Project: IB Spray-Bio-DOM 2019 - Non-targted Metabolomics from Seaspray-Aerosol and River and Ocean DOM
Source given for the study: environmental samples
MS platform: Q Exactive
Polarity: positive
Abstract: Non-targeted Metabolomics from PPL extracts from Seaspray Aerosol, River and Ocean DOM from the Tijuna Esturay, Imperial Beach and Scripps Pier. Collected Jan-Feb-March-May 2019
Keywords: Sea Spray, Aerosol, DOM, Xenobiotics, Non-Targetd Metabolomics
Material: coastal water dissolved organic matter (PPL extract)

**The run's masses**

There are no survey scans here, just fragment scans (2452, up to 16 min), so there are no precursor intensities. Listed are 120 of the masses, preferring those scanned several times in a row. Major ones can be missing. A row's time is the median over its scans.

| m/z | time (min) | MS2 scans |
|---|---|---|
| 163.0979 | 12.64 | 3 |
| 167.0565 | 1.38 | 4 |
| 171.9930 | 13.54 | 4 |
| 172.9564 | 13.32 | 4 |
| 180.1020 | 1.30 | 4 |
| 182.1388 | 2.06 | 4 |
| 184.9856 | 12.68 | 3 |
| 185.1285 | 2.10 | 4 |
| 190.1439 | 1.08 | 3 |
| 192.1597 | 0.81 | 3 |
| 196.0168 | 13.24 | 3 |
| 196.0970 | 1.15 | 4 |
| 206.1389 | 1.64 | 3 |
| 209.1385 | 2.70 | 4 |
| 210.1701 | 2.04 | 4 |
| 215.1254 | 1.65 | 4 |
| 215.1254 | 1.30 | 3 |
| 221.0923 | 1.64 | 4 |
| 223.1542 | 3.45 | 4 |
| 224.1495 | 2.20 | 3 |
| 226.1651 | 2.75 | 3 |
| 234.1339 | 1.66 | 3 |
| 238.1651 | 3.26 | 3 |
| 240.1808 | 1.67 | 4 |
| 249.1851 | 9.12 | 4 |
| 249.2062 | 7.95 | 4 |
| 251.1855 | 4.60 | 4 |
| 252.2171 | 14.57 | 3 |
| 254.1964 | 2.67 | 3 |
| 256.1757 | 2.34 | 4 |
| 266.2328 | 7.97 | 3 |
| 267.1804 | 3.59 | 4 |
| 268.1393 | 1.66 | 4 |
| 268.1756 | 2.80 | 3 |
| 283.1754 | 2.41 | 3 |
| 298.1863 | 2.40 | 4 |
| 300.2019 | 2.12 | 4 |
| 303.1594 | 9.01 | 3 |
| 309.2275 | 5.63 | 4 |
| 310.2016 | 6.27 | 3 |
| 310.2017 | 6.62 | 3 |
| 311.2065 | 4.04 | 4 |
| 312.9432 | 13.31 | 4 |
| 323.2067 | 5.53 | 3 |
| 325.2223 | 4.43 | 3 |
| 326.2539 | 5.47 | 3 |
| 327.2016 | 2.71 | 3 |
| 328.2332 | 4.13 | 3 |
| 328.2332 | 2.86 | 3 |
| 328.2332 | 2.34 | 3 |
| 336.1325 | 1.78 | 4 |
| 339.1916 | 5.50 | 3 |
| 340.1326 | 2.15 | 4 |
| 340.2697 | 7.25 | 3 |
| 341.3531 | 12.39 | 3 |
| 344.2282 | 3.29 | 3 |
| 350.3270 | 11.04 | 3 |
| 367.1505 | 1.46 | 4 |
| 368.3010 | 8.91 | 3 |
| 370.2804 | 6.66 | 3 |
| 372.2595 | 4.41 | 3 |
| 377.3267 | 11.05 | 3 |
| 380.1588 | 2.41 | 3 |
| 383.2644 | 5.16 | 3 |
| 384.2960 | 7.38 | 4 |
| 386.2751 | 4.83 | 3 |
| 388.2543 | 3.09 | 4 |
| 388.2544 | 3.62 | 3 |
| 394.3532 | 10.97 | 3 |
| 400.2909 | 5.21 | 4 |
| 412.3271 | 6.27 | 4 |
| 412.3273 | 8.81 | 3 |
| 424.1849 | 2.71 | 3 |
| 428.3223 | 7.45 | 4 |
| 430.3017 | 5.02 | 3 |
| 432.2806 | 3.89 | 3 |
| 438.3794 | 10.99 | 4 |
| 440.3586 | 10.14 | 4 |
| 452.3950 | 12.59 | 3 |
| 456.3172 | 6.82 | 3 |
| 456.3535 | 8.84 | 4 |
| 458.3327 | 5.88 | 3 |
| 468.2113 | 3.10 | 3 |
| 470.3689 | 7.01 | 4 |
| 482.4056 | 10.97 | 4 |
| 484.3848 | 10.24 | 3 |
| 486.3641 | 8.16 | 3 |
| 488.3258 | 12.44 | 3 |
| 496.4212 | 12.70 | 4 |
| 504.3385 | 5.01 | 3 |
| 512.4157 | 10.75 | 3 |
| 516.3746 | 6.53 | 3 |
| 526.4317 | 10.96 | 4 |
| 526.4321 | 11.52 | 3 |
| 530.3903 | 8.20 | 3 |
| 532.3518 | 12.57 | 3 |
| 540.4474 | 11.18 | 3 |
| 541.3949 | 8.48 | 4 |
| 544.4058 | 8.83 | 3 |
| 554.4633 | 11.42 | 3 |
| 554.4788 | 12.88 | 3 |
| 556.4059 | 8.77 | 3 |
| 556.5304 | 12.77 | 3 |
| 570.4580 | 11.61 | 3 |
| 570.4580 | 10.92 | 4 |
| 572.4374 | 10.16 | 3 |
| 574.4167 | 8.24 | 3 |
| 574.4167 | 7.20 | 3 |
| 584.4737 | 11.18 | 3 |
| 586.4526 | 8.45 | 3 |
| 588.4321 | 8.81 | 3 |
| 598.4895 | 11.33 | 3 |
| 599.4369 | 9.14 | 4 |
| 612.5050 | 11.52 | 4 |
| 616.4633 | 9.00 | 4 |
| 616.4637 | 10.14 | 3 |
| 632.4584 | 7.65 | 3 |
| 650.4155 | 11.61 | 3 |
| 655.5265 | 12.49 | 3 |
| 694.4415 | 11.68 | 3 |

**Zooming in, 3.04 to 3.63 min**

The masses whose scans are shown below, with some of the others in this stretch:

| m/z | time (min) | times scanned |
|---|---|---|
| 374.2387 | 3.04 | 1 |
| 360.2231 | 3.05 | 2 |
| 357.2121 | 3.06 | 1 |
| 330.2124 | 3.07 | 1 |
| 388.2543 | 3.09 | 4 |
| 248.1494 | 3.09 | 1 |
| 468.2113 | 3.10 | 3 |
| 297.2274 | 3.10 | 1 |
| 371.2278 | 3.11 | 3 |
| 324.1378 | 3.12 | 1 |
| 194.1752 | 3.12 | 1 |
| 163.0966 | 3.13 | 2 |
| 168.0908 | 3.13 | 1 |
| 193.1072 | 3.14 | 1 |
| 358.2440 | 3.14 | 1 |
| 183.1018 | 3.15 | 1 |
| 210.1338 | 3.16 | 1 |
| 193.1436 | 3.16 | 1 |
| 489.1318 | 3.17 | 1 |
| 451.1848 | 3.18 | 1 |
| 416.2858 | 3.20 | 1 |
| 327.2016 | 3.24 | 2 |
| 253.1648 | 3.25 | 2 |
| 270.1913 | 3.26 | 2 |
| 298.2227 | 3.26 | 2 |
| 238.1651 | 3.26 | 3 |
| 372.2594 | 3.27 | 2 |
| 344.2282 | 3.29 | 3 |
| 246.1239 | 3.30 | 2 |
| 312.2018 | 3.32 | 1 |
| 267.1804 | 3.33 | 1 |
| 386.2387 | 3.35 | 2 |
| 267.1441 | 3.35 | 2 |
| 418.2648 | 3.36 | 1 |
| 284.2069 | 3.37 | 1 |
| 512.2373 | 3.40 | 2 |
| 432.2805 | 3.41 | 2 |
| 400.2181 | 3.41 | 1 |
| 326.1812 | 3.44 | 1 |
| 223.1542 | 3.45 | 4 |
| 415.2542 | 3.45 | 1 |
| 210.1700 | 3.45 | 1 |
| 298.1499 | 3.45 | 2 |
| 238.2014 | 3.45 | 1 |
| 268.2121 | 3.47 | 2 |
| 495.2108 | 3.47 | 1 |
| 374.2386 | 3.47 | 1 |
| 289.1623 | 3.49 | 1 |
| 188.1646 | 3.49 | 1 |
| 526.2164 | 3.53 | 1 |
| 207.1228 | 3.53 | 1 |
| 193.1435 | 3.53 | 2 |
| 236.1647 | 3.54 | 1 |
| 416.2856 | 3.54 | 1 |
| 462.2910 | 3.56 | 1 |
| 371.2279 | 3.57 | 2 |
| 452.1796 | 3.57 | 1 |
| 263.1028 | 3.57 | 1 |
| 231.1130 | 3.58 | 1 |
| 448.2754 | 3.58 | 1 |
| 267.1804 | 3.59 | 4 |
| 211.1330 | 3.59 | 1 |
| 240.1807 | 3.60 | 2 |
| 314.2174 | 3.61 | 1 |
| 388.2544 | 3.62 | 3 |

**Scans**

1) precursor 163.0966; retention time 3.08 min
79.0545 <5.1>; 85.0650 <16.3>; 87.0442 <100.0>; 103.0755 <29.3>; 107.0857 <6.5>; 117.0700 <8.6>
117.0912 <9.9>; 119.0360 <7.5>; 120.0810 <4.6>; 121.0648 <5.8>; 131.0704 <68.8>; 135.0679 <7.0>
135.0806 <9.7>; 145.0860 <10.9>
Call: Ion C7H15O4+, likely [M+H]+ of C7H14O4; structure open. Estimated probability 0.98.
Peak formulas, by exact mass:
  145.0860 C7H13O3+ (loss of H2O)
  131.0704 C6H11O3+ (loss of CH4O)
  117.0912 C6H13O2+ (loss of CH2O2)
  103.0755 C5H11O2+ (loss of C2H4O2)
  87.0442 C4H7O2+ (loss of C3H8O2)
  85.0650 C5H9O+ (loss of C2H6O3)
  79.0545 C6H7+

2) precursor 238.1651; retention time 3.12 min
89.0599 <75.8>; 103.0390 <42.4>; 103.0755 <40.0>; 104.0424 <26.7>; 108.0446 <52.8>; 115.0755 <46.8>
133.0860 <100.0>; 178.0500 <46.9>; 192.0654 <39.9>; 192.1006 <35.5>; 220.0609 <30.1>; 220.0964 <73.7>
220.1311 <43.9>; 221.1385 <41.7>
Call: Composition C10H24NO5+; not identified further. Estimated probability 0.99.
Peak formulas, by exact mass:
  221.1385 C10H21O5+ (loss of NH3)
  115.0755 C6H11O2+
  103.0755 C5H11O2+
  103.0390 C4H7O3+
  89.0599 C4H9O2+

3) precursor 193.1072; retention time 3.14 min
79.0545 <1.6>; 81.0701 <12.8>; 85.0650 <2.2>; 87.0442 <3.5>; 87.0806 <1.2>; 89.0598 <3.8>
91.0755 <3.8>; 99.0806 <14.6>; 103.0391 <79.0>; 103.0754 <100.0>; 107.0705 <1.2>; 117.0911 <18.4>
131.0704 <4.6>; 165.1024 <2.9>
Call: Ion C8H17O5+, likely [M+H]+ of C8H16O5; structure open. Estimated probability 0.92.
Peak formulas, by exact mass:
  131.0704 C6H11O3+ (loss of C2H6O2)
  117.0911 C6H13O2+ (loss of C2H4O3)
  103.0754 C5H11O2+ (loss of C3H6O3)
  103.0391 C4H7O3+ (loss of C4H10O2)
  99.0806 C6H11O+ (loss of C2H6O4)
  81.0701 C6H9+

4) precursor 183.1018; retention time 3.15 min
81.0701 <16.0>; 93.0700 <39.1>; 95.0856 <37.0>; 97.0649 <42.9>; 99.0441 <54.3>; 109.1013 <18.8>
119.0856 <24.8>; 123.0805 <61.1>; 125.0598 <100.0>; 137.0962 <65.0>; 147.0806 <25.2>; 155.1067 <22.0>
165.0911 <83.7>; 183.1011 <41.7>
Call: Composition C10H15O3+; not identified further. Estimated probability 1.00.
Peak formulas, by exact mass:
  183.1011 precursor
  165.0911 C10H13O2+ (loss of H2O)
  155.1067 C9H15O2+ (loss of CO)
  147.0806 C10H11O+ (loss of 2 H2O)
  137.0962 C9H13O+ (loss of CH2O2)
  125.0598 C7H9O2+ (loss of C3H6O)
  123.0805 C8H11O+ (loss of C2H4O2)
  119.0856 C9H11+ (loss of CH2O2 + H2O)
  109.1013 C8H13+ (loss of C2H2O3)
  99.0441 C5H7O2+ (loss of C5H8O)
  97.0649 C6H9O+ (loss of C4H6O2)
  95.0856 C7H11+ (loss of C3H4O3)
  93.0700 C7H9+ (loss of C3H6O3)
  81.0701 C6H9+

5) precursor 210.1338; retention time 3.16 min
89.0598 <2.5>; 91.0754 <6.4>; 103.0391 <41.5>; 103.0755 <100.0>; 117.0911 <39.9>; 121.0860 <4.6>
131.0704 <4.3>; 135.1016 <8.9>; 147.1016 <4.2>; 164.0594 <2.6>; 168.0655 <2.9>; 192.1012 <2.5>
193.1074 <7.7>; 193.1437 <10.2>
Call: Comes out with scan 3, and together they fit one molecule, C8H16O5, as [M+H]+ there and [M+NH4]+ here. So this ion is probably C8H20NO5+.
Peak formulas, by exact mass:
  193.1074 C8H17O5+ (loss of NH3)
  147.1016 C7H15O3+ (loss of CH5NO2)
  135.1016 C6H15O3+ (loss of C2H5NO2)
  131.0704 C6H11O3+
  121.0860 C5H13O3+ (loss of C3H7NO2)
  117.0911 C6H13O2+ (loss of C2H7NO3)
  103.0755 C5H11O2+
  103.0391 C4H7O3+
  91.0754 C4H11O2+

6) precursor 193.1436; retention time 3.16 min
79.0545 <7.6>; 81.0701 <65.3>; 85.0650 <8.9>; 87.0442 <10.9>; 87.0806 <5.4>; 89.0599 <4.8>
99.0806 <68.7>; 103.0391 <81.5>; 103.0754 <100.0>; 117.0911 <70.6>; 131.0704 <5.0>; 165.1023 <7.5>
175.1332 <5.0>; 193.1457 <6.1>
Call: Ion C9H21O4+, likely [M+H]+ of C9H20O4; structure open. Estimated probability 0.96. Class: Organooxygen compounds.
Peak formulas, by exact mass:
  193.1457 precursor
  175.1332 C9H19O3+ (loss of H2O)
  131.0704 C6H11O3+
  117.0911 C6H13O2+ (loss of C3H8O2)
  103.0754 C5H11O2+ (loss of C4H10O2)
  103.0391 C4H7O3+
  99.0806 C6H11O+
  89.0599 C4H9O2+
  87.0806 C5H11O+
  87.0442 C4H7O2+
  85.0650 C5H9O+
  81.0701 C6H9+
  79.0545 C6H7+

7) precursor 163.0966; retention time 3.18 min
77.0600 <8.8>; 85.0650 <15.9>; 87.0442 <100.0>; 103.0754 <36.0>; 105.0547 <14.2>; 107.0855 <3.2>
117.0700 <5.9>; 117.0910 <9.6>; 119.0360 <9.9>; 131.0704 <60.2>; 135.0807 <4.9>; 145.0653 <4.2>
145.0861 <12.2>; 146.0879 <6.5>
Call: Ion C7H15O4+, likely [M+H]+ of C7H14O4; structure open. Estimated probability 0.97.
Peak formulas, by exact mass:
  145.0861 C7H13O3+ (loss of H2O)
  131.0704 C6H11O3+ (loss of CH4O)
  117.0910 C6H13O2+ (loss of CH2O2)
  105.0547 C4H9O3+ (loss of C3H6O)
  103.0754 C5H11O2+ (loss of C2H4O2)
  87.0442 C4H7O2+ (loss of C3H8O2)
  85.0650 C5H9O+ (loss of C2H6O3)
  77.0600 C3H9O2+ (loss of C4H6O2)

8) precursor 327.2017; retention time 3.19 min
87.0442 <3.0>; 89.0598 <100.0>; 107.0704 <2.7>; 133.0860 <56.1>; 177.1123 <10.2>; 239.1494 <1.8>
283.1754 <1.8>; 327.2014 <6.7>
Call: Composition C14H31O8+; not identified further. Estimated probability 1.00.
Peak formulas, by exact mass:
  327.2014 precursor
  177.1123 C8H17O4+
  89.0598 C4H9O2+

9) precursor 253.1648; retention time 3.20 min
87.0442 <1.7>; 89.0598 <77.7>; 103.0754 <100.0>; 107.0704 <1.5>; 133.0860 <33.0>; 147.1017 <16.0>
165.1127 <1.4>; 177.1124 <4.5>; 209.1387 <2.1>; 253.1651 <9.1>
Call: Composition C11H25O6+; not identified further. Estimated probability 1.00. Class: Organooxygen compounds.
Peak formulas, by exact mass:
  253.1651 precursor
  177.1124 C8H17O4+ (loss of C3H8O2)
  147.1017 C7H15O3+
  103.0754 C5H11O2+
  89.0598 C4H9O2+

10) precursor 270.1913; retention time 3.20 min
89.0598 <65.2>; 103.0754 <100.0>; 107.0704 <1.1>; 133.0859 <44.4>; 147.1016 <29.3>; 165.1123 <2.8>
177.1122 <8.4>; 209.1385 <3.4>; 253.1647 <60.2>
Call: C11H24O6, seen as [M+NH4]+; assigned to 2,5,8,11,14-Pentaoxahexadecan-16-ol, COCCOCCOCCOCCOCCO. Estimated probability 0.95. Class: Organooxygen compounds.
Peak formulas, by exact mass:
  253.1647 C11H25O6+ (loss of NH3)
  177.1122 C8H17O4+
  147.1016 C7H15O3+ (*CCOCCOCCOC)
  103.0754 C5H11O2+ (*CCOCCOC)
  89.0598 C4H9O2+
Structure candidates for C11H24O6 [M+NH4]+, most likely first:
  0.95 2,5,8,11,14-Pentaoxahexadecan-16-ol, COCCOCCOCCOCCOCCO
  0.05 none of these

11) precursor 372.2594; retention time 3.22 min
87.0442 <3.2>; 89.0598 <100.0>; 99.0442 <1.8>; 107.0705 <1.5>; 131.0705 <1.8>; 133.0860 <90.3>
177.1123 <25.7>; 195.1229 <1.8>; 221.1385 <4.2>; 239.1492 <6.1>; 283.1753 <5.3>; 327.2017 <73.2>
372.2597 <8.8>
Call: Ion C16H38NO8+, likely [M+NH4]+ of C16H34O8; structure open. Estimated probability 0.96. Class: Organooxygen compounds.
Peak formulas, by exact mass:
  372.2597 precursor
  327.2017 C14H31O8+ (loss of C2H7N)
  283.1753 C12H27O7+ (loss of C4H11NO)
  239.1492 C10H23O6+
  177.1123 C8H17O4+
  89.0598 C4H9O2+
Structure candidates for C16H34O8 [M+NH4]+, most likely first:
  0.20 CCOCCOCCOCCOCCOCCOCCOCCO
  0.80 none of these

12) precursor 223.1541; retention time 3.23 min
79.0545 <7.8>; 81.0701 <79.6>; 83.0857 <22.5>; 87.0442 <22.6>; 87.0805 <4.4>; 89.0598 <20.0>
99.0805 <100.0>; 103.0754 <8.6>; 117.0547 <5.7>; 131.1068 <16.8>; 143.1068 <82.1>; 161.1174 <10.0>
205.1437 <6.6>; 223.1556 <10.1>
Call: Ion C10H23O5+, likely [M+H]+ of C10H22O5; structure open. Estimated probability 1.00.
Peak formulas, by exact mass:
  223.1556 precursor
  205.1437 C10H21O4+ (loss of H2O)
  161.1174 C8H17O3+ (loss of C2H6O2)
  143.1068 C8H15O2+
  131.1068 C7H15O2+ (loss of C3H8O3)
  117.0547 C5H9O3+
  103.0754 C5H11O2+
  99.0805 C6H11O+
  89.0598 C4H9O2+
  87.0805 C5H11O+
  87.0442 C4H7O2+
  83.0857 C6H11+
  81.0701 C6H9+
  79.0545 C6H7+

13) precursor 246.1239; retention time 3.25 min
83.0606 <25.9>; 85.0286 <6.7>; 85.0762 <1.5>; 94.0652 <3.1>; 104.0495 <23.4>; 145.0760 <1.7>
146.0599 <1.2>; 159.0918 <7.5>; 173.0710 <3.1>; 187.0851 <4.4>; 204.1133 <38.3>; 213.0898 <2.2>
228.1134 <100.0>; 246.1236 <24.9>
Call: [M+H]+, C13H15N3O2, CC(=O)Nc1c(C)n(C)n(-c2ccccc2)c1=O, 4-Acetamidoantipyrine [level 2]. Belongs to Azoles.
Peak formulas, by exact mass:
  246.1236 precursor
  228.1134 C13H14N3O+ (loss of H2O)
  204.1133 C11H14N3O+ (loss of C2H2O)
  173.0710 C10H9N2O+ (loss of C3H7NO)
  159.0918 C10H11N2+ (loss of C3H5NO2)
  145.0760 C9H9N2+
  104.0495 C7H6N+
  94.0652 C6H8N+
  83.0606 C4H7N2+

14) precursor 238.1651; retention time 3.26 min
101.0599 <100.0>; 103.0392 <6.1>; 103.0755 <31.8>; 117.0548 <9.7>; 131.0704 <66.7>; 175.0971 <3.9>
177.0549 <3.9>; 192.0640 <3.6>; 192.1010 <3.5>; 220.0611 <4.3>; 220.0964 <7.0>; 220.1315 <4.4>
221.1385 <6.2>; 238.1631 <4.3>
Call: Ion C10H24NO5+, likely [M+NH4]+ of C10H20O5; structure open. Estimated probability 0.95.
Peak formulas, by exact mass:
  238.1631 precursor
  221.1385 C10H21O5+ (loss of NH3)
  117.0548 C5H9O3+
  103.0755 C5H11O2+
  103.0392 C4H7O3+
  101.0599 C5H9O2+
Structure candidates for C10H20O5 [M+NH4]+, most likely first:
  0.06 ethyl 3-[2-(2-methoxyethoxy)ethoxy]propanoate, CCOC(=O)CCOCCOCCOC
  0.04 1-[2-[2-(2-methoxyethoxy)ethoxy]ethoxy]propan-2-one, COCCOCCOCCOCC(C)=O (in silico)
  0.90 none of these

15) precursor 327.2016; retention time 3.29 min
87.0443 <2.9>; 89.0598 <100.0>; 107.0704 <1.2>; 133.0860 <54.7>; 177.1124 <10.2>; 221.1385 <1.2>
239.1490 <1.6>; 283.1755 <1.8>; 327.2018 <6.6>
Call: Composition C14H31O8+; not identified further. Estimated probability 1.00. Class: Organooxygen compounds.
Peak formulas, by exact mass:
  327.2018 precursor
  177.1124 C8H17O4+
  89.0598 C4H9O2+

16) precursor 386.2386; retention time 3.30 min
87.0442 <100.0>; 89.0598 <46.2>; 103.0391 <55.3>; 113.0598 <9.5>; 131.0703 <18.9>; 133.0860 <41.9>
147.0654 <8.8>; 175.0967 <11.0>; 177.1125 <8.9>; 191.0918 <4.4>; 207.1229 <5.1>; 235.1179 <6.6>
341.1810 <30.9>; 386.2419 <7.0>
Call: Ion C16H36NO9+, likely [M+NH4]+ of C16H32O9; structure open. Estimated probability 0.96.
Peak formulas, by exact mass:
  386.2419 precursor
  341.1810 C14H29O9+ (loss of C2H7N)
  207.1229 C9H19O5+
  191.0918 C8H15O5+
  177.1125 C8H17O4+
  175.0967 C8H15O4+
  147.0654 C6H11O4+
  131.0703 C6H11O3+
  113.0598 C6H9O2+
  103.0391 C4H7O3+
  89.0598 C4H9O2+
  87.0442 C4H7O2+
Structure candidates for C16H32O9 [M+NH4]+, most likely first:
  0.16 CCOC(=O)COCCOCCOCCOCCOCCOCCO
  0.84 none of these

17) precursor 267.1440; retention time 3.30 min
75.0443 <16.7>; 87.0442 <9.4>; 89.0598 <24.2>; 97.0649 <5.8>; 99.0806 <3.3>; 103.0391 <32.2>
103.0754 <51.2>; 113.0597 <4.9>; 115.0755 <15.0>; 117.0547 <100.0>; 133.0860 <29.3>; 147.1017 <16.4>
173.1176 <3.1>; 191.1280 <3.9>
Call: Composition C11H23O7+; not identified further. Estimated probability 1.00. Class: Carboxylic acids and derivatives.
Peak formulas, by exact mass:
  147.1017 C7H15O3+
  117.0547 C5H9O3+
  115.0755 C6H11O2+
  113.0597 C6H9O2+
  103.0754 C5H11O2+
  103.0391 C4H7O3+
  97.0649 C6H9O+
  89.0598 C4H9O2+
  87.0442 C4H7O2+
  75.0443 C3H7O2+

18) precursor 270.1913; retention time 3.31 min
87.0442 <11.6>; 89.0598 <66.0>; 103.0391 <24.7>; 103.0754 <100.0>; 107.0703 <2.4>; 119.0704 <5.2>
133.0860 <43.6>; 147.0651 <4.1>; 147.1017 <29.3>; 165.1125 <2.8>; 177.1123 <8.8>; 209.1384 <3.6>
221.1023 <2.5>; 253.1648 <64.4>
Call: C11H24O6, seen as [M+NH4]+; assigned to 2,5,8,11,14-Pentaoxahexadecan-16-ol, COCCOCCOCCOCCOCCO. Estimated probability 0.95. Class: Organooxygen compounds.
Peak formulas, by exact mass:
  253.1648 C11H25O6+ (loss of NH3)
  177.1123 C8H17O4+
  147.1017 C7H15O3+ (*CCOCCOCCOC)
  147.0651 C6H11O4+
  119.0704 C5H11O3+
  103.0754 C5H11O2+ (*CCOCCOC)
  103.0391 C4H7O3+
  89.0598 C4H9O2+
  87.0442 C4H7O2+
Structure candidates for C11H24O6 [M+NH4]+, most likely first:
  0.95 2,5,8,11,14-Pentaoxahexadecan-16-ol, COCCOCCOCCOCCOCCO
  0.05 none of these

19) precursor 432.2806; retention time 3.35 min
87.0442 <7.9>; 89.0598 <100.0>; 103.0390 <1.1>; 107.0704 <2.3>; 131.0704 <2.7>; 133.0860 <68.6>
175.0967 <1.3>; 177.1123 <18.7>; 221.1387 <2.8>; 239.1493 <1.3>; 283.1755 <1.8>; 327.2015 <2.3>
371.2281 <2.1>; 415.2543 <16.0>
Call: [M+NH4]+ of C18H38O10, probably Nonaethylene glycol, OCCOCCOCCOCCOCCOCCOCCOCCOCCO. Estimated probability 0.72. Class: Organooxygen compounds.
Peak formulas, by exact mass:
  415.2543 C18H39O10+ (loss of NH3)
  177.1123 C8H17O4+ (*CCOCCOCCOCCO)
  89.0598 C4H9O2+ (*CCOCCO)
  87.0442 C4H7O2+
Structure candidates for C18H38O10 [M+NH4]+, most likely first:
  0.72 Nonaethylene glycol, OCCOCCOCCOCCOCCOCCOCCOCCOCCO
  0.28 none of these

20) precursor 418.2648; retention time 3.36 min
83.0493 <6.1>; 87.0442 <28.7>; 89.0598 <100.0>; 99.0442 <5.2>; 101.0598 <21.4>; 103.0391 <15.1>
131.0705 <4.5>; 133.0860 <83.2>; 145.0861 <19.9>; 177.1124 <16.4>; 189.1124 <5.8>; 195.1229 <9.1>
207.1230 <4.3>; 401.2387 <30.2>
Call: Ion C17H40NO10+, likely [M+NH4]+ of C17H36O10; structure open. Estimated probability 0.99. Class: Glycerolipids.
Peak formulas, by exact mass:
  401.2387 C17H37O10+ (loss of NH3)
  207.1230 C9H19O5+
  195.1229 C8H19O5+
  189.1124 C9H17O4+
  177.1124 C8H17O4+
  145.0861 C7H13O3+
  131.0705 C6H11O3+
  103.0391 C4H7O3+
  101.0598 C5H9O2+
  99.0442 C5H7O2+
  89.0598 C4H9O2+
  87.0442 C4H7O2+
  83.0493 C5H7O+
Structure candidates for C17H36O10 [M+NH4]+, most likely first:
  0.08 OCCOCCOCCOCCOCCOCC(O)COCCOCCO (in silico)
  0.07 OCCOCCOCCOCCOCC(O)COCCOCCOCCO (in silico)
  0.85 none of these

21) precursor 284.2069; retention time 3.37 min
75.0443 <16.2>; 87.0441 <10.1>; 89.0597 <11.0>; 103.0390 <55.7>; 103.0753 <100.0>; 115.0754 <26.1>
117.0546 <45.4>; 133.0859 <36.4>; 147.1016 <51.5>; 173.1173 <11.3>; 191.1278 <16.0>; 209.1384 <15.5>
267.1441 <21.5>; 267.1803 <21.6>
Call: Ion C12H30NO6+, likely [M+NH4]+ of C12H26O6; structure open. Estimated probability 0.97.
Peak formulas, by exact mass:
  267.1803 C12H27O6+ (loss of NH3)
  209.1384 C9H21O5+ (loss of C3H9NO)
  191.1278 C9H19O4+
  173.1173 C9H17O3+
  147.1016 C7H15O3+
  117.0546 C5H9O3+
  115.0754 C6H11O2+
  103.0753 C5H11O2+
  103.0390 C4H7O3+
  89.0597 C4H9O2+
  87.0441 C4H7O2+
  75.0443 C3H7O2+

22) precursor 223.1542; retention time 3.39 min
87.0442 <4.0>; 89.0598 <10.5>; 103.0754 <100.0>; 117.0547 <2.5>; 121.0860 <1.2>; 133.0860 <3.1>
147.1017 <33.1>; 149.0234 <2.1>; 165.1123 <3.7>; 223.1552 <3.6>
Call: Composition C10H23O5+; not identified further. Estimated probability 1.00. Class: Organooxygen compounds.
Peak formulas, by exact mass:
  223.1552 precursor
  147.1017 C7H15O3+ (loss of C3H8O2)
  103.0754 C5H11O2+
  89.0598 C4H9O2+
  87.0442 C4H7O2+

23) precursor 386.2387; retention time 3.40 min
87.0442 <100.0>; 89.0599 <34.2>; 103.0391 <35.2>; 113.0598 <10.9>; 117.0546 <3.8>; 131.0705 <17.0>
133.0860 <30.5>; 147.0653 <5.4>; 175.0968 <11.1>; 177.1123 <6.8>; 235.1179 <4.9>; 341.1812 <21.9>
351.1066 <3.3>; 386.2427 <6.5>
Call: Ion C16H36NO9+, likely [M+NH4]+ of C16H32O9; structure open. Estimated probability 0.96.
Peak formulas, by exact mass:
  386.2427 precursor
  341.1812 C14H29O9+ (loss of C2H7N)
  177.1123 C8H17O4+
  175.0968 C8H15O4+
  147.0653 C6H11O4+
  131.0705 C6H11O3+
  113.0598 C6H9O2+
  103.0391 C4H7O3+
  89.0599 C4H9O2+
  87.0442 C4H7O2+
Structure candidates for C16H32O9 [M+NH4]+, most likely first:
  0.16 CCOC(=O)COCCOCCOCCOCCOCCOCCO
  0.84 none of these

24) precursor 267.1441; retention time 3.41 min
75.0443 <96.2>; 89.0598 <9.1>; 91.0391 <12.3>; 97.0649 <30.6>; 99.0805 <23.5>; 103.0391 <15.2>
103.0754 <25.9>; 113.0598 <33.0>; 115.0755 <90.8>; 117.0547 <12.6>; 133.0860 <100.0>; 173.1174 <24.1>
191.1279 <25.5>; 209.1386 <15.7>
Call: Composition C11H23O7+; not identified further. Estimated probability 0.91.
Peak formulas, by exact mass:
  209.1386 C9H21O5+ (loss of C2H2O2)
  191.1279 C9H19O4+ (loss of C2H4O3)
  173.1174 C9H17O3+ (loss of C2H6O4)
  117.0547 C5H9O3+
  115.0755 C6H11O2+
  113.0598 C6H9O2+
  103.0754 C5H11O2+
  103.0391 C4H7O3+
  99.0805 C6H11O+
  97.0649 C6H9O+
  91.0391 C3H7O3+
  89.0598 C4H9O2+
  75.0443 C3H7O2+

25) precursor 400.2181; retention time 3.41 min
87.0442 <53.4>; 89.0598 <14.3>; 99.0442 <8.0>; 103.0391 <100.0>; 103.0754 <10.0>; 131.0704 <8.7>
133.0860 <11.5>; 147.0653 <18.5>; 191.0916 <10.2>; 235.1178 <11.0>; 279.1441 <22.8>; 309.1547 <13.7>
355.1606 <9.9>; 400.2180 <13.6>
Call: Best ion formula, uncertain: C16H34NO10+. Estimated probability 0.68.
Peak formulas, by exact mass:
  400.2180 precursor
  355.1606 C14H27O10+ (loss of C2H7N)
  309.1547 C13H25O8+ (loss of C3H9NO2)
  279.1441 C12H23O7+
  235.1178 C10H19O6+
  191.0916 C8H15O5+
  147.0653 C6H11O4+
  131.0704 C6H11O3+
  103.0754 C5H11O2+
  103.0391 C4H7O3+
  99.0442 C5H7O2+
  89.0598 C4H9O2+
  87.0442 C4H7O2+

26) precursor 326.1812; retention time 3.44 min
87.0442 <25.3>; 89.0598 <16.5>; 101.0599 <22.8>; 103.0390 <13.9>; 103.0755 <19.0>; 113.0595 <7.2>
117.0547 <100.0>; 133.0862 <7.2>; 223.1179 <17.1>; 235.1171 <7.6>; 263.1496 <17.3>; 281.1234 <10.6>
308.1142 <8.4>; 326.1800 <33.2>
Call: Composition C13H28NO8+; not identified further. Estimated probability 0.94. Class: Carboxylic acids and derivatives.
Peak formulas, by exact mass:
  326.1800 precursor
  281.1234 C11H21O8+ (loss of C2H7N)
  263.1496 C12H23O6+ (loss of CH5NO2)
  235.1171 C10H19O6+ (loss of C3H9NO2)
  223.1179 C9H19O6+
  117.0547 C5H9O3+
  113.0595 C6H9O2+
  103.0755 C5H11O2+
  103.0390 C4H7O3+
  101.0599 C5H9O2+
  89.0598 C4H9O2+
  87.0442 C4H7O2+

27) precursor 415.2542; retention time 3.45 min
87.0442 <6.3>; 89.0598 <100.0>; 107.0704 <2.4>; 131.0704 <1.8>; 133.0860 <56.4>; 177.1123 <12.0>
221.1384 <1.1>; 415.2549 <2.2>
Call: Elutes with scan 19, and the two masses fit one molecule, C18H38O10, as [M+NH4]+ there and [M+H]+ here. C18H38O10, [M+H]+: Nonaethylene glycol or an isomer (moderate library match). OCCOCCOCCOCCOCCOCCOCCOCCOCCO. (Organic oxygen compounds > Organooxygen compounds).
Peak formulas, by exact mass:
  415.2549 precursor
  221.1384 C10H21O5+
  177.1123 C8H17O4+
  131.0704 C6H11O3+
  107.0704 C4H11O3+
  89.0598 C4H9O2+
  87.0442 C4H7O2+

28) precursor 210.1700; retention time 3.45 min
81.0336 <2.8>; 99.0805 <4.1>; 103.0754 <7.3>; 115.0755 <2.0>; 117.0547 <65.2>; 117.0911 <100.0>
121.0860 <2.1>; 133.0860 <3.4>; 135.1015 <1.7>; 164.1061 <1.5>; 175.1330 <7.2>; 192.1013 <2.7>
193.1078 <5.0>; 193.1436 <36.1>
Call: Ion C9H24NO4+, likely [M+NH4]+ of C9H20O4; structure open. Estimated probability 0.94.
Peak formulas, by exact mass:
  193.1436 C9H21O4+ (loss of NH3)
  175.1330 C9H19O3+ (loss of H2O + NH3)
  117.0911 C6H13O2+
  103.0754 C5H11O2+
  99.0805 C6H11O+

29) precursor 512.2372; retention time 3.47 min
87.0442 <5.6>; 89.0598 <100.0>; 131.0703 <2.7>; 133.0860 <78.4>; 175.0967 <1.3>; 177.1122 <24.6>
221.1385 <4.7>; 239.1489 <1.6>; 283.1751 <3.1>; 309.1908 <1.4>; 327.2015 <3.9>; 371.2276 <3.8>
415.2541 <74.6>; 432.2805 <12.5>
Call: [M+NH4]+ of C18H38O13S, probably O=S(=O)(O)OCCOCCOCCOCCOCCOCCOCCOCCOCCO. Estimated probability 0.72. Class: Organic sulfuric acids and derivatives.
Peak formulas, by exact mass:
  415.2541 C18H39O10+ (*OCCOCCOCCOCCOCCOCCOCCOCCOCCO)
  221.1385 C10H21O5+ (*CCOCCOCCOCCOCCO)
  177.1122 C8H17O4+ (*CCOCCOCCOCCO)
  89.0598 C4H9O2+ (*CCOCCO)
  87.0442 C4H7O2+
Structure candidates for C18H38O13S [M+NH4]+, most likely first:
  0.72 O=S(=O)(O)OCCOCCOCCOCCOCCOCCOCCOCCOCCO
  0.28 none of these

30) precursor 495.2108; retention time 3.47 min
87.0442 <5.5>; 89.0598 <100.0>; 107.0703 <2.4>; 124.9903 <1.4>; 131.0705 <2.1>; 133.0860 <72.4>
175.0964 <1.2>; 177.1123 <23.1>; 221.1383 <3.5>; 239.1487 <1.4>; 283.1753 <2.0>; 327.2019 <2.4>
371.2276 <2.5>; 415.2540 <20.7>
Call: Elutes with scan 29, and the two masses fit one molecule, C18H38O13S, as [M+NH4]+ there and [M+H]+ here. Tentatively O=S(=O)(O)OCCOCCOCCOCCOCCOCCOCCOCCOCCO (C18H38O13S, [M+H]+). Estimated probability 0.52. Class: Organic sulfuric acids and derivatives.
Peak formulas, by exact mass:
  415.2540 C18H39O10+ (loss of SO3)
  177.1123 C8H17O4+
  89.0598 C4H9O2+
  87.0442 C4H7O2+
Structure candidates for C18H38O13S [M+H]+, most likely first:
  0.52 O=S(=O)(O)OCCOCCOCCOCCOCCOCCOCCOCCOCCO
  0.48 none of these

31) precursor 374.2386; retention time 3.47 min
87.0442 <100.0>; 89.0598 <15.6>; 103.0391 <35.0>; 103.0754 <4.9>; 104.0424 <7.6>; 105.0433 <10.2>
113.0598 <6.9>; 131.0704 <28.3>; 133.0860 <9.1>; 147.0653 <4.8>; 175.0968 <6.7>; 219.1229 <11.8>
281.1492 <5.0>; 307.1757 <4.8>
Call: Best ion formula, uncertain: C15H36NO9+. Estimated probability 0.66.
Peak formulas, by exact mass:
  307.1757 C14H27O7+
  175.0968 C8H15O4+
  147.0653 C6H11O4+
  131.0704 C6H11O3+
  113.0598 C6H9O2+
  103.0754 C5H11O2+
  103.0391 C4H7O3+
  89.0598 C4H9O2+
  87.0442 C4H7O2+
Structure candidates for C15H32O9 [M+NH4]+, most likely first:
  0.41 COC(O)COCCOCCOCCOCCOCCOCCO
  0.59 none of these

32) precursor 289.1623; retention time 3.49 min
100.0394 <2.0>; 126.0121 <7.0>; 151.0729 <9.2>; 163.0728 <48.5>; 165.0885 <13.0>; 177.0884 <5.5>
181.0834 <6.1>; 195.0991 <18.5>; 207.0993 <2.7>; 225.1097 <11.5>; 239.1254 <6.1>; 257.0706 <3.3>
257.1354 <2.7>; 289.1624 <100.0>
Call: Composition C12H26NaO6+; not identified further. Another ion of the same compound would help confirm this.

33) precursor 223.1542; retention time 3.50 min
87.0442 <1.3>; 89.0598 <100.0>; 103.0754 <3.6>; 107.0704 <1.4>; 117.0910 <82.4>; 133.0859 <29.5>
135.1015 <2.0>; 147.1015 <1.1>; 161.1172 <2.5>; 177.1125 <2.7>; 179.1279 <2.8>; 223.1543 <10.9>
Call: Composition C10H23O5+; not identified further. Estimated probability 1.00. Class: Organooxygen compounds.
Peak formulas, by exact mass:
  223.1543 precursor
  117.0910 C6H13O2+
  89.0598 C4H9O2+

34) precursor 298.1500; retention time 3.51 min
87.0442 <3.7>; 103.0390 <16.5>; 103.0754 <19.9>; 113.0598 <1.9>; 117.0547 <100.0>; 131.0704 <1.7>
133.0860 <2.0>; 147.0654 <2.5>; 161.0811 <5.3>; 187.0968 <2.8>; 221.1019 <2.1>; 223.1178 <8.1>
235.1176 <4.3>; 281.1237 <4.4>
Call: Tentatively COC(=O)COCCOCCOCCOCC(=O)O (C11H20O8, [M+NH4]+). Estimated probability 0.57.
Peak formulas, by exact mass:
  281.1237 C11H21O8+ (loss of NH3)
  235.1176 C10H19O6+ (loss of CH5NO2)
  223.1178 C9H19O6+ (loss of C2H5NO2)
  161.0811 C7H13O4+
  117.0547 C5H9O3+
  103.0754 C5H11O2+
  103.0390 C4H7O3+
Structure candidates for C11H20O8 [M+NH4]+, most likely first:
  0.57 COC(=O)COCCOCCOCCOCC(=O)O
  0.43 none of these

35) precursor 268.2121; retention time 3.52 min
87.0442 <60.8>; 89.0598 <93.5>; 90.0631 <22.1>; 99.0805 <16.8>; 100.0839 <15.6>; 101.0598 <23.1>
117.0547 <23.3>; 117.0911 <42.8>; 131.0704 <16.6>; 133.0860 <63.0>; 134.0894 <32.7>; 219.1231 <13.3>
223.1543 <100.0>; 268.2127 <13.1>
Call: Ion C12H30NO5+, likely [M+NH4]+ of C12H26O5; structure open. Estimated probability 0.95. Class: Organooxygen compounds.
Peak formulas, by exact mass:
  268.2127 precursor
  223.1543 C10H23O5+ (loss of C2H7N)
  131.0704 C6H11O3+
  117.0911 C6H13O2+
  117.0547 C5H9O3+
  101.0598 C5H9O2+
  99.0805 C6H11O+
  89.0598 C4H9O2+
  87.0442 C4H7O2+

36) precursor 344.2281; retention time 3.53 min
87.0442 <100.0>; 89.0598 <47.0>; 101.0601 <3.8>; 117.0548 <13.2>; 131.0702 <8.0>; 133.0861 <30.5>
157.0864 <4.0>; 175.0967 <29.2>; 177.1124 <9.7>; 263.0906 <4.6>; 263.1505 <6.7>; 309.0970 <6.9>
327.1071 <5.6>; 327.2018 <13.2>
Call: [M+NH4]+ of C14H30O8; probably heptaethylene glycol, OCCOCCOCCOCCOCCOCCOCCO or a near isomer. Estimated probability 0.82. Class: Organooxygen compounds.
Peak formulas, by exact mass:
  327.2018 C14H31O8+ (loss of NH3)
  177.1124 C8H17O4+
  175.0967 C8H15O4+
  131.0702 C6H11O3+
  117.0548 C5H9O3+
  89.0598 C4H9O2+
  87.0442 C4H7O2+
Structure candidates for C14H30O8 [M+NH4]+, most likely first:
  0.41 heptaethylene glycol, OCCOCCOCCOCCOCCOCCOCCO
  0.59 none of these

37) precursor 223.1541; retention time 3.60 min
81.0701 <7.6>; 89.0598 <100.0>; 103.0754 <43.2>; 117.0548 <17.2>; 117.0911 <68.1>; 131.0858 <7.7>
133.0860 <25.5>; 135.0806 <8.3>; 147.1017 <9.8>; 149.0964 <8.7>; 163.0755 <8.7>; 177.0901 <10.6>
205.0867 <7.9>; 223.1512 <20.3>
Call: Tentatively Tetraglyme, COCCOCCOCCOCCOC or a related isomer (C10H22O5, [M+H]+). A better scan would help confirm this. Estimated probability 0.64.
Peak formulas, by exact mass:
  147.1017 C7H15O3+ (loss of C3H8O2)
  135.0806 C9H11O+
  117.0911 C6H13O2+
  117.0548 C5H9O3+
  103.0754 C5H11O2+
  89.0598 C4H9O2+
  81.0701 C6H9+
Structure candidates for C10H22O5 [M+H]+, most likely first:
  0.18 Tetraglyme, COCCOCCOCCOCCOC
  0.82 none of these

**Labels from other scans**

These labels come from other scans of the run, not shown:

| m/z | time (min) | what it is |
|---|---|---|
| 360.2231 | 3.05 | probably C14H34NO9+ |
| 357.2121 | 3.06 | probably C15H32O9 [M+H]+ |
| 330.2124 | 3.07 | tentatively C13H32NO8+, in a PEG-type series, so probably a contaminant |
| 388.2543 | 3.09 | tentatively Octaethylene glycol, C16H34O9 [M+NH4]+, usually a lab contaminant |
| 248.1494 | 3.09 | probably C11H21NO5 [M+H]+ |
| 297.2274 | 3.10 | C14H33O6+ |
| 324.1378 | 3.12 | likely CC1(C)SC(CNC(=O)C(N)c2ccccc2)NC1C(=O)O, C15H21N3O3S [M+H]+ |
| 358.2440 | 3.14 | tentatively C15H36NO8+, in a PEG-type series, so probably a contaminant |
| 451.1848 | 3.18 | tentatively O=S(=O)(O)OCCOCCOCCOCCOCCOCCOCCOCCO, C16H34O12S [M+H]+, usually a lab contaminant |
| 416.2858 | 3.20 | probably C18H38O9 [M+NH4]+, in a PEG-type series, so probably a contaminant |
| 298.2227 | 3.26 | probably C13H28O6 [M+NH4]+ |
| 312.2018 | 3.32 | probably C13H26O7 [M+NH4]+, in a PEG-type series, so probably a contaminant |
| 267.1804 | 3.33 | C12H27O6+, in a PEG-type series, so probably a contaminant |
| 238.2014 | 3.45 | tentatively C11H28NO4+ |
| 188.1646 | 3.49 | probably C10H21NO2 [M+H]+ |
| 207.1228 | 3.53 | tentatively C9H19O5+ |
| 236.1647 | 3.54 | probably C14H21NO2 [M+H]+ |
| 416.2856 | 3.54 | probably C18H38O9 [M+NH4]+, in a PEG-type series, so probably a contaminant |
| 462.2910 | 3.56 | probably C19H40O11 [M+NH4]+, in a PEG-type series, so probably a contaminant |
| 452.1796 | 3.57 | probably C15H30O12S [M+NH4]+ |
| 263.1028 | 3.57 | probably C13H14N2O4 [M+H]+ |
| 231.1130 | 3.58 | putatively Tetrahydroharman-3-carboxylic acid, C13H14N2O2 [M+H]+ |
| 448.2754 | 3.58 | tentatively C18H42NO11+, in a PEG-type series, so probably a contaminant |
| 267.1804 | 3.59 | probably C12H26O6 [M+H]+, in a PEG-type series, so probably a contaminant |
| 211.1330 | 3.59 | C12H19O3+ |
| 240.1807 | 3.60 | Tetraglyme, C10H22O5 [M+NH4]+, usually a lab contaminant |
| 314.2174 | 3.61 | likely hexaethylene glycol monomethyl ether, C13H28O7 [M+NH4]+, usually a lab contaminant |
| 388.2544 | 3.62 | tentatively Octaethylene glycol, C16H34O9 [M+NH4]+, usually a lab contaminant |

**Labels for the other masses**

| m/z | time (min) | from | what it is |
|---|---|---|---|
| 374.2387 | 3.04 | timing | probably [M+NH4]+ of the molecule that gives 357.2121 (C15H32O9) |
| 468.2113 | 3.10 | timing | probably [M+NH4]+ of the molecule that gives 451.1848 (tentatively O=S(=O)(O)OCCOCCOCCOCCOCCOCCOCCOCCO), usually a lab contaminant |
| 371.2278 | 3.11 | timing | probably [M+H]+ of the molecule that gives 388.2543 (tentatively Octaethylene glycol), usually a lab contaminant |
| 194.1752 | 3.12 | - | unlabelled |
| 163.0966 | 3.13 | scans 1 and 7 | probably C7H14O4 [M+H]+ |
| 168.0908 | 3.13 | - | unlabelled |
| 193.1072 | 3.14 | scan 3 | probably C8H16O5 [M+H]+ |
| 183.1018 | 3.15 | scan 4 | C10H15O3+ |
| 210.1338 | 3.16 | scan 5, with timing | probably [M+NH4]+ of the molecule that gives 193.1072 (C8H16O5) |
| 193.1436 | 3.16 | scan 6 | probably C9H20O4 [M+H]+ |
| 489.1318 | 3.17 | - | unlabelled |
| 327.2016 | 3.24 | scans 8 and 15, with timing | probably [M+H]+ of the molecule that gives 344.2282 (likely heptaethylene glycol or an isomer), usually a lab contaminant |
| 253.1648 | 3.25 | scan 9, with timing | probably [M+H]+ of the molecule that gives 270.1913 (2,5,8,11,14-Pentaoxahexadecan-16-ol), usually a lab contaminant |
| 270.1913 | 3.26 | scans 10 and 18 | 2,5,8,11,14-Pentaoxahexadecan-16-ol, C11H24O6 [M+NH4]+, usually a lab contaminant |
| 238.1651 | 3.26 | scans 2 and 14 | probably C10H20O5 [M+NH4]+ |
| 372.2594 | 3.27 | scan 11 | probably C16H34O8 [M+NH4]+, in a PEG-type series, so probably a contaminant |
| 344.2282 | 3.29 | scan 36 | likely heptaethylene glycol or an isomer, C14H30O8 [M+NH4]+, usually a lab contaminant |
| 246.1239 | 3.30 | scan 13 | putatively 4-Acetamidoantipyrine, C13H15N3O2 [M+H]+ |
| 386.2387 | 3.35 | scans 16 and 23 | probably C16H32O9 [M+NH4]+, in a PEG-type series, so probably a contaminant |
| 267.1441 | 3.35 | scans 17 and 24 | C11H23O7+, in a PEG-type series, so probably a contaminant |
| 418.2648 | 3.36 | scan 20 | probably C17H36O10 [M+NH4]+, in a PEG-type series, so probably a contaminant |
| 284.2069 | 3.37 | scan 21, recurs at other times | probably C12H26O6 [M+NH4]+ (perhaps background, or a peak's tail) |
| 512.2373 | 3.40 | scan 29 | likely O=S(=O)(O)OCCOCCOCCOCCOCCOCCOCCOCCOCCO, C18H38O13S [M+NH4]+, usually a lab contaminant |
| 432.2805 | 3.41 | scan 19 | likely Nonaethylene glycol, C18H38O10 [M+NH4]+, usually a lab contaminant |
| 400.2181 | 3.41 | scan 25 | tentatively C16H34NO10+ |
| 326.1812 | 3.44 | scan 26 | C13H28NO8+, in a PEG-type series, so probably a contaminant |
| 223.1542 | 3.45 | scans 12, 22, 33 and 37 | tentatively Tetraglyme or an isomer, C10H22O5 [M+H]+, usually a lab contaminant |
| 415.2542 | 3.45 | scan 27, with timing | probably [M+H]+ of the molecule that gives 432.2805 (likely Nonaethylene glycol), usually a lab contaminant |
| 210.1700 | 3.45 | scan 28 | probably C9H20O4 [M+NH4]+ |
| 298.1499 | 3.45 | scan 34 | tentatively COC(=O)COCCOCCOCCOCC(=O)O, C11H20O8 [M+NH4]+, usually a lab contaminant |
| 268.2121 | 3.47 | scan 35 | probably C12H26O5 [M+NH4]+ |
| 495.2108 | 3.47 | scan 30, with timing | probably [M+H]+ of the molecule that gives 512.2373 (likely O=S(=O)(O)OCCOCCOCCOCCOCCOCCOCCOCCOCCO), usually a lab contaminant |
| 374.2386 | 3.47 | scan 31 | tentatively C15H36NO9+, in a PEG-type series, so probably a contaminant |
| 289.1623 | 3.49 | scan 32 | probably C12H26NaO6+ |
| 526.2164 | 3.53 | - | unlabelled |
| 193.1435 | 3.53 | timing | probably [M+H]+ of the molecule that gives 210.1700 (C9H20O4) |
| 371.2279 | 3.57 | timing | probably [M+H]+ of the molecule that gives 388.2544 (tentatively Octaethylene glycol), usually a lab contaminant |

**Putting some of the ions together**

- At 3.06 min, 2 masses probably come from one molecule, C15H32O9: 357.2121 [M+H]+ and 374.2387 [M+NH4]+.
- At 3.09 min, 2 masses probably come from one molecule, tentatively Octaethylene glycol (C16H34O9), usually a lab contaminant: 388.2543 [M+NH4]+ and 371.2278 [M+H]+.
- At 3.14 min, 2 masses probably come from one molecule, C8H16O5: 193.1072 [M+H]+ and 210.1338 [M+NH4]+.
- At 3.18 min, 2 masses probably come from one molecule, tentatively O=S(=O)(O)OCCOCCOCCOCCOCCOCCOCCOCCO (C16H34O12S), usually a lab contaminant: 451.1848 [M+H]+ and 468.2113 [M+NH4]+.
- At 3.26 min, 2 masses probably come from one molecule, 2,5,8,11,14-Pentaoxahexadecan-16-ol (C11H24O6), usually a lab contaminant: 270.1913 [M+NH4]+ and 253.1648 [M+H]+.
- At 3.29 min, 2 masses probably come from one molecule, likely heptaethylene glycol or an isomer (C14H30O8), usually a lab contaminant: 344.2282 [M+NH4]+ and 327.2016 [M+H]+.
- At 3.40 min, 2 masses probably come from one molecule, likely O=S(=O)(O)OCCOCCOCCOCCOCCOCCOCCOCCOCCO (C18H38O13S), usually a lab contaminant: 512.2373 [M+NH4]+ and 495.2108 [M+H]+.
- At 3.41 min, 2 masses probably come from one molecule, likely Nonaethylene glycol (C18H38O10), usually a lab contaminant: 432.2805 [M+NH4]+ and 415.2542 [M+H]+.
- At 3.45 min, 2 masses probably come from one molecule, C9H20O4: 210.1700 [M+NH4]+ and 193.1435 [M+H]+.
- At 3.62 min, 2 masses probably come from one molecule, tentatively Octaethylene glycol (C16H34O9), usually a lab contaminant: 388.2544 [M+NH4]+ and 371.2279 [M+H]+.